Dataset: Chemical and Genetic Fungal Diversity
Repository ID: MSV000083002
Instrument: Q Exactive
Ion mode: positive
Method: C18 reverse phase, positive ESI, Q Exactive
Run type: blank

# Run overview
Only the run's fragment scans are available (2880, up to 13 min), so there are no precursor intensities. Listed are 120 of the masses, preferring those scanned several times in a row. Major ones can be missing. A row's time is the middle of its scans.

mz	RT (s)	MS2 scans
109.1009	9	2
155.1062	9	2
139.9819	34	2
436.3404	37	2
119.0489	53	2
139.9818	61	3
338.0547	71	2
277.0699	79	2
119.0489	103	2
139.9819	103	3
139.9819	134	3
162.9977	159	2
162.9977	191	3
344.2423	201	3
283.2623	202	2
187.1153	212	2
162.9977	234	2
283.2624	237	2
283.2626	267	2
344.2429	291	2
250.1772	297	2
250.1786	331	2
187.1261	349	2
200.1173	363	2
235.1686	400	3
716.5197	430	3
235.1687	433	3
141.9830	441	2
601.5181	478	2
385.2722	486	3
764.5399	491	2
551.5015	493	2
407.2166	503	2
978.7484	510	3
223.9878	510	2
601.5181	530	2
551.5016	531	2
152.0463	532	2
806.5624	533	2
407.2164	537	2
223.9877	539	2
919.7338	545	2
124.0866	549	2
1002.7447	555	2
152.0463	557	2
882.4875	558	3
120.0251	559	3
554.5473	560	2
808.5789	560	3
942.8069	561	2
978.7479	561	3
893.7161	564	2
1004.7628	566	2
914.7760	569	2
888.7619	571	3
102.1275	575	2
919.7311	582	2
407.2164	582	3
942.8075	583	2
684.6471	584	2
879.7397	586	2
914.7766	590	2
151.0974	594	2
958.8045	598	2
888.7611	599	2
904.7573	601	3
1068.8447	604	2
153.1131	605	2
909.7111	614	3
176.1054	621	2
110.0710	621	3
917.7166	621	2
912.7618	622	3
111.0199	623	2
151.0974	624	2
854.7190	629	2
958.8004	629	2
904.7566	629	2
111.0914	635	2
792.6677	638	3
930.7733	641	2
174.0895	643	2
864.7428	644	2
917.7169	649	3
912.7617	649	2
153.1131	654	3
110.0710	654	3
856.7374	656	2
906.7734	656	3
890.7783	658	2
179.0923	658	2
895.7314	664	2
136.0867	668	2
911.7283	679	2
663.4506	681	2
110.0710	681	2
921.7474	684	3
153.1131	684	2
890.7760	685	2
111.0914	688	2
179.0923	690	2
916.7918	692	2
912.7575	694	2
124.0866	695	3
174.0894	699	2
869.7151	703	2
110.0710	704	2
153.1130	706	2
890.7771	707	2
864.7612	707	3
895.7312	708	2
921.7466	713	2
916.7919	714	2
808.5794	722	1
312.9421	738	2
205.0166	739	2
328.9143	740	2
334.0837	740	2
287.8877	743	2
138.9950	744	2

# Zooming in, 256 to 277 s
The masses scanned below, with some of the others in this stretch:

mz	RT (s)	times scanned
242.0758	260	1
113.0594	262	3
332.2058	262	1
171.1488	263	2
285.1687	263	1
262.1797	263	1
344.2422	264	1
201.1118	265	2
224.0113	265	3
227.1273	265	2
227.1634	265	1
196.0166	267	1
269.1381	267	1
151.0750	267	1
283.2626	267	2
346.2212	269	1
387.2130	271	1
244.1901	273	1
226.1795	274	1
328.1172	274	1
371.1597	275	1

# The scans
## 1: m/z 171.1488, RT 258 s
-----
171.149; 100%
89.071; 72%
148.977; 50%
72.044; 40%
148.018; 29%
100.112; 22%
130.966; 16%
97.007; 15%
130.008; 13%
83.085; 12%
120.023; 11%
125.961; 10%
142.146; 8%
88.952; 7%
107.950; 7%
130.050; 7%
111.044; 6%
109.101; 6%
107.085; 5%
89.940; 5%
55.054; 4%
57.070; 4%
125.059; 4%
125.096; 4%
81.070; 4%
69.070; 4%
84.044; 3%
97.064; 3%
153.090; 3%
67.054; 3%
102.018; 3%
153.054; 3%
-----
Ion C9H19N2O+, likely [M+H]+ of C9H18N2O; structure open.
Peaks: 55.054 C4H7+ (C5H12N2O lost) | 57.070 C4H9+ (C5H10N2O lost) | 67.054 C5H7+ (C4H12N2O lost) | 69.070 C5H9+ (C4H10N2O lost) | 72.044 C3H6NO+ (C6H13N lost) | 81.070 C6H9+ (C3H10N2O lost) | 83.085 C6H11+ (C3H8N2O lost) | 84.044 C4H6NO+ (C5H13N lost) | 89.071 C3H9N2O+ (C6H10 lost) | 97.064 C6H9O+ (C3H10N2 lost) | 100.112 C6H14N+ (C3H5NO lost) | 107.085 C8H11+ | 109.101 C8H13+ (CH6N2O lost) | 125.096 C8H13O+ (CH6N2 lost) | 171.149 C9H19N2O+ precursor

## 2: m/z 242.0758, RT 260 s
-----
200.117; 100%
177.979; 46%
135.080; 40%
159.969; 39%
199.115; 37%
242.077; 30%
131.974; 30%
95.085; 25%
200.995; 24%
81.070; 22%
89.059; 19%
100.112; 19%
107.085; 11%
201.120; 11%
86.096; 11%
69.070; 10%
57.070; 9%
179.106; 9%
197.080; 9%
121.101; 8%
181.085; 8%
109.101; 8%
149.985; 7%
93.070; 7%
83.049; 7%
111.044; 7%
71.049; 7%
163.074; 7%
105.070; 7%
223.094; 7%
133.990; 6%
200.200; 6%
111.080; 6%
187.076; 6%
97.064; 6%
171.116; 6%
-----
Low-mass fragments fit 111.044 C6H7O2+, 89.059 C4H9O2+, 83.049 C5H7O+, 71.049 C4H7O+, 57.070 C4H9+.

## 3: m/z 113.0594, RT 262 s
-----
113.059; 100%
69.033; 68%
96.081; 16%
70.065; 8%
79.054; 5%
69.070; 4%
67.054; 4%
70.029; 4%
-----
Low-mass fragments fit 79.054 C6H7+, 70.029 C3H4NO+, 69.070 C5H9+, 69.033 C4H5O+, 67.054 C5H7+.

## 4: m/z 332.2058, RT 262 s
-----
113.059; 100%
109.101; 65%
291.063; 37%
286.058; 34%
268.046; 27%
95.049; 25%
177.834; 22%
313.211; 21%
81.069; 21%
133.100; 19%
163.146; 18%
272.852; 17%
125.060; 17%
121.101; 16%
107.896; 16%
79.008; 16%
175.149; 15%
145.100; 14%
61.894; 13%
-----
Ion C16H30NO6+, likely [M+NH4]+ of C16H26O6; structure open. This scan alone may not settle the call.
Peaks: 81.069 C6H9+ | 95.049 C6H7O+ | 109.101 C8H13+ | 113.059 C6H9O2+ | 121.101 C9H13+ | 125.060 C7H9O2+ | 133.100 C10H13+ | 145.100 C11H13+

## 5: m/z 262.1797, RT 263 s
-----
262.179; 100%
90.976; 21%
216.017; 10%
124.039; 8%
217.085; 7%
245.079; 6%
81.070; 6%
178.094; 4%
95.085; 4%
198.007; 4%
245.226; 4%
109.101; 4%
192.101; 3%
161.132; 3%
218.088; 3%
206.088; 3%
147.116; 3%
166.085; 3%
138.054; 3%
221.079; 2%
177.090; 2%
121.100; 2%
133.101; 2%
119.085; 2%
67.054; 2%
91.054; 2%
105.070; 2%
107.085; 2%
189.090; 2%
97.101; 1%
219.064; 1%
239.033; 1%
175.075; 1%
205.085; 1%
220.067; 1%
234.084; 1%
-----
The ion is C16H24NO2+. This scan alone may not settle the call.

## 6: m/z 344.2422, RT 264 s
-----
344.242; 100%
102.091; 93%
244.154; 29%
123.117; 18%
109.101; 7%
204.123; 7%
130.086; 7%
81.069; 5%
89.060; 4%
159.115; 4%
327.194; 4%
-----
Ion C18H34NO5+, likely [M+H]+ of C18H33NO5; structure open. Likely class: Fatty Acyls. This scan alone may not settle the call.
Peaks: 81.069 C6H9+ | 102.091 C5H12NO+ | 109.101 C8H13+ | 123.117 C9H15+ | 130.086 C6H12NO2+ | 204.123 C9H18NO4+ (C9H16O lost) | 244.154 C12H22NO4+ (C6H12O lost) | 344.242 C18H34NO5+ precursor
Ranked candidates for C18H33NO5 [M+H]+: 6% CCCOC(=O)CCC(=O)OC1CC(C)(C)N(CCO)C(C)(C)C1 (in silico) | 4% CC(C)OC(=O)CCC(=O)OC1CC(C)(C)N(CCO)C(C)(C)C1 (in silico) | 90% other

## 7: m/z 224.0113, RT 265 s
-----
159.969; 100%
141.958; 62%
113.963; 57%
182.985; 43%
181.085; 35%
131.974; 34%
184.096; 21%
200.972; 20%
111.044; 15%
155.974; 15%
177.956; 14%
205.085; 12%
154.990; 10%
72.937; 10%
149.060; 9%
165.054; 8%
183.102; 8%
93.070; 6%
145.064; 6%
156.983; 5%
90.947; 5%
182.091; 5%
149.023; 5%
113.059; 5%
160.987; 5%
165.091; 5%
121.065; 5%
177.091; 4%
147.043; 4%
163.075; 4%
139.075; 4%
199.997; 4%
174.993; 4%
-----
Reads as iron adduct ion (FeC7H10N3O2+).

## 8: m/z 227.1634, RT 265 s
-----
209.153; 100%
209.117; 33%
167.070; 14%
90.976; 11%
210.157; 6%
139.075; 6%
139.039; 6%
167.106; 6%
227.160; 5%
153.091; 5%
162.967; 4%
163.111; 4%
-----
Ion C13H23O3+, likely [M+H]+ of C13H22O3; structure open.
Peaks: 139.075 C8H11O2+ (C5H12O lost) | 153.091 C9H13O2+ (C4H10O lost) | 163.111 C11H15O+ | 167.106 C10H15O2+ (C3H8O lost) | 209.153 C13H21O2+ (H2O lost)

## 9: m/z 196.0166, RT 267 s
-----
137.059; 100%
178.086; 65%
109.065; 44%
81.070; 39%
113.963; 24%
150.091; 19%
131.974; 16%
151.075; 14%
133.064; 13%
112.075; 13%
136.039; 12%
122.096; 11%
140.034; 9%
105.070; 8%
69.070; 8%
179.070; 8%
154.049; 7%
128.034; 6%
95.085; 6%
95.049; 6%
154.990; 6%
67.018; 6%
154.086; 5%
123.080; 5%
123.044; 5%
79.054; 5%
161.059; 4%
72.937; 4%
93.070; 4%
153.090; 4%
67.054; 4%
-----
Low-mass fragments fit 95.049 C6H7O+, 67.018 C4H3O+.

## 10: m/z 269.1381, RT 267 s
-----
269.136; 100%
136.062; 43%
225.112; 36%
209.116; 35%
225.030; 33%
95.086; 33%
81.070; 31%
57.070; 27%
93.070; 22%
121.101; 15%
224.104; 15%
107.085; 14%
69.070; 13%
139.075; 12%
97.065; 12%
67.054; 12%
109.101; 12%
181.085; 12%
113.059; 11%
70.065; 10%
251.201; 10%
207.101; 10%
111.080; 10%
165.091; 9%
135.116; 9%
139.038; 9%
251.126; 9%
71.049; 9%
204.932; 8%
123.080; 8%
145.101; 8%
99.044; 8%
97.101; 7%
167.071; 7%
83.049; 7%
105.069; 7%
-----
Neutral losses: C2H4O2 to 209.116, C6H10O4 to 123.080, C6H10O5 to 107.085. Low-mass fragments fit 165.091 C10H13O2+, 145.101 C11H13+, 139.075 C8H11O2+, 139.038 C7H7O3+, 135.116 C10H15+, 123.080 C8H11O+, 121.101 C9H13+, 113.059 C6H9O2+, 111.080 C7H11O+, 109.101 C8H13+, 107.085 C8H11+, 105.069 C8H9+, 99.044 C5H7O2+, 97.101 C7H13+, 97.065 C6H9O+, 95.086 C7H11+, 93.070 C7H9+, 83.049 C5H7O+, 81.070 C6H9+, 71.049 C4H7O+, 70.065 C4H8N+, 69.070 C5H9+, 67.054 C5H7+, 57.070 C4H9+.

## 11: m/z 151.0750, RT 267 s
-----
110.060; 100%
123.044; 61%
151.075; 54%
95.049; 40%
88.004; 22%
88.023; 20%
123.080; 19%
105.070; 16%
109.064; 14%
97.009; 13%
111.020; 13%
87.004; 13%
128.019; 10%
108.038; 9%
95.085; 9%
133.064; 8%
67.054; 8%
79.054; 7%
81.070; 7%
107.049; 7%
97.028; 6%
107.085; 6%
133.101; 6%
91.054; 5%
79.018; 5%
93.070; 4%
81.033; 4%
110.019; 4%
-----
The ion is C9H11O2+.

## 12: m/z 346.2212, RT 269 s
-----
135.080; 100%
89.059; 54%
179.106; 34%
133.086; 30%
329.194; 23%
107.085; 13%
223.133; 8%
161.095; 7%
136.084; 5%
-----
Tentatively Cc1ccc(OCCOCCOCCOCCOCCO)cc1 or a related isomer (C17H28O6, [M+NH4]+).
Peaks: 89.059 C4H9O2+ | 107.085 C8H11+ | 133.086 C6H13O3+ | 135.080 C9H11O+ | 161.095 C11H13O+ | 179.106 C11H15O2+ | 329.194 C17H29O6+ (NH3 lost)
Ranked candidates for C17H28O6 [M+NH4]+: 33% Cc1ccc(OCCOCCOCCOCCOCCO)cc1 | 4% Cc1cccc(OCCOCCOCCOCCOCCO)c1 (in silico) | 3% Cc1ccccc1OCCOCCOCCOCCOCCO (in silico) | 60% other

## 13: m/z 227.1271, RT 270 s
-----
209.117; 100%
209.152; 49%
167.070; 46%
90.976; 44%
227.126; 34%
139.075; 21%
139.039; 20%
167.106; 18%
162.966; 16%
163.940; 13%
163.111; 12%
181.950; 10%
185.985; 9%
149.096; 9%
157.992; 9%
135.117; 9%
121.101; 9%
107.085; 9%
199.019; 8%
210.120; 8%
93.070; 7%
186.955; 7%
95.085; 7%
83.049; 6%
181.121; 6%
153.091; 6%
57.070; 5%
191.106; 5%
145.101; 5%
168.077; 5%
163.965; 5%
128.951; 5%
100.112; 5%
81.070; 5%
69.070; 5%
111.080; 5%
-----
The ion is C12H19O4+. This scan alone may not settle the call.
Peaks: 57.070 C4H9+ (C8H10O4 lost) | 69.070 C5H9+ (C7H10O4 lost) | 81.070 C6H9+ (C6H10O4 lost) | 83.049 C5H7O+ (C7H12O3 lost) | 93.070 C7H9+ (C5H10O4 lost) | 95.085 C7H11+ (C5H8O4 lost) | 107.085 C8H11+ (C4H8O4 lost) | 111.080 C7H11O+ (C5H8O3 lost) | 121.101 C9H13+ (C3H6O4 lost) | 135.117 C10H15+ (C2H4O4 lost) | 139.039 C7H7O3+ (C5H12O lost) | 139.075 C8H11O2+ (C4H8O2 lost) | 145.101 C11H13+ | 149.096 C10H13O+ (C2H6O3 lost) | 153.091 C9H13O2+ (C3H6O2 lost) | 163.111 C11H15O+ (CH2O2 + H2O lost) | 167.070 C9H11O3+ (C3H8O lost) | 167.106 C10H15O2+ (C2H4O2 lost) | 191.106 C12H15O2+ (2 H2O lost) | 209.117 C12H17O3+ (H2O lost) | 227.126 C12H19O4+ precursor
Ranked candidates for C12H18O4 [M+H]+: 18% Scopupyrone, COc1cc(C(C)CC(C)O)oc(=O)c1C | 82% other

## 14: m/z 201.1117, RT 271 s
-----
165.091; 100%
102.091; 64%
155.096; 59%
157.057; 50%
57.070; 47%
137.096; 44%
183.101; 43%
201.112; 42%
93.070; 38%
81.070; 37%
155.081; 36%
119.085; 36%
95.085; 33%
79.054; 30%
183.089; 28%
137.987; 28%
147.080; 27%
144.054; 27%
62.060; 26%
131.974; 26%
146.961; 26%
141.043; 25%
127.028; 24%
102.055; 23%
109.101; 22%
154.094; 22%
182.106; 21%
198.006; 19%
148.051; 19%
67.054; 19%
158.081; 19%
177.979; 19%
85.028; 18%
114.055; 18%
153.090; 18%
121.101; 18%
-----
Ion C10H17O4+, likely [M+H]+ of C10H16O4; structure open.

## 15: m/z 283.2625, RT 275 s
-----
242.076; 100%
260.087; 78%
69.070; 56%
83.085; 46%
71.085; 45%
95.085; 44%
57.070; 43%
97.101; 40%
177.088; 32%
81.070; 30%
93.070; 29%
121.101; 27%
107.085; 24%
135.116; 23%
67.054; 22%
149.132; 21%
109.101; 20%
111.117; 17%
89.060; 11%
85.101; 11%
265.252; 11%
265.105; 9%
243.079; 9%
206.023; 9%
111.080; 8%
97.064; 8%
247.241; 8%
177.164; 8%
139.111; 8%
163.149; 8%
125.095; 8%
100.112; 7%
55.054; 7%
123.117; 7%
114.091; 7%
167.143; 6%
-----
The ion is C18H35O2+. Likely class: Fatty Acyls.
Peaks: 55.054 C4H7+ | 57.070 C4H9+ | 67.054 C5H7+ | 69.070 C5H9+ | 71.085 C5H11+ | 81.070 C6H9+ | 83.085 C6H11+ | 85.101 C6H13+ (C12H22O2 lost) | 93.070 C7H9+ | 95.085 C7H11+ (C11H24O2 lost) | 97.064 C6H9O+ (C12H26O lost) | 97.101 C7H13+ (C11H22O2 lost) | 107.085 C8H11+ | 109.101 C8H13+ (C10H22O2 lost) | 111.080 C7H11O+ (C11H24O lost) | 111.117 C8H15+ (C10H20O2 lost) | 121.101 C9H13+ | 123.117 C9H15+ (C9H20O2 lost) | 125.095 C8H13O+ (C10H22O lost) | 135.116 C10H15+ | 139.111 C9H15O+ (C9H20O lost) | 149.132 C11H17+ | 167.143 C11H19O+ (C7H16O lost) | 247.241 C18H31+ (2 H2O lost) | 265.252 C18H33O+ (H2O lost)

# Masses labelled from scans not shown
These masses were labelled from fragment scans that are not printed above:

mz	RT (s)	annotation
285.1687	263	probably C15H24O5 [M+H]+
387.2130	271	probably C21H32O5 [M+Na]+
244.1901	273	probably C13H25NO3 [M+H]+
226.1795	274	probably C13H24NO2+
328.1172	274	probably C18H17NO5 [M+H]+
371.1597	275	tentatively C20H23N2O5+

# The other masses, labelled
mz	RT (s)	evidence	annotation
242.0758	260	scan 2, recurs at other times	no label (perhaps background, or a peak's tail)
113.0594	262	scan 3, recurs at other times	no label (perhaps background, or a peak's tail)
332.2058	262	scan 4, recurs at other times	probably C16H26O6 [M+NH4]+ (perhaps background, or a peak's tail)
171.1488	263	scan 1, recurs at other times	probably C9H18N2O [M+H]+ (perhaps background, or a peak's tail)
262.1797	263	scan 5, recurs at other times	probably C16H24NO2+ (perhaps background, or a peak's tail)
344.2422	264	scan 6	probably C18H33NO5 [M+H]+
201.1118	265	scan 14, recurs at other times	probably C10H16O4 [M+H]+ (perhaps background, or a peak's tail)
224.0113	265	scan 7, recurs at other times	probably an iron adduct ion (perhaps background, or a peak's tail)
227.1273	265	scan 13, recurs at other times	probably C12H19O4+ (perhaps background, or a peak's tail)
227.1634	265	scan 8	probably C13H22O3 [M+H]+
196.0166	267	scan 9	no label
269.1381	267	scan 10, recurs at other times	no label (perhaps background, or a peak's tail)
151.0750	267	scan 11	probably C9H11O2+
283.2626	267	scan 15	C18H35O2+
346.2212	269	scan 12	tentatively Cc1ccc(OCCOCCOCCOCCOCCO)cc1 or an isomer, C17H28O6 [M+NH4]+, usually a lab contaminant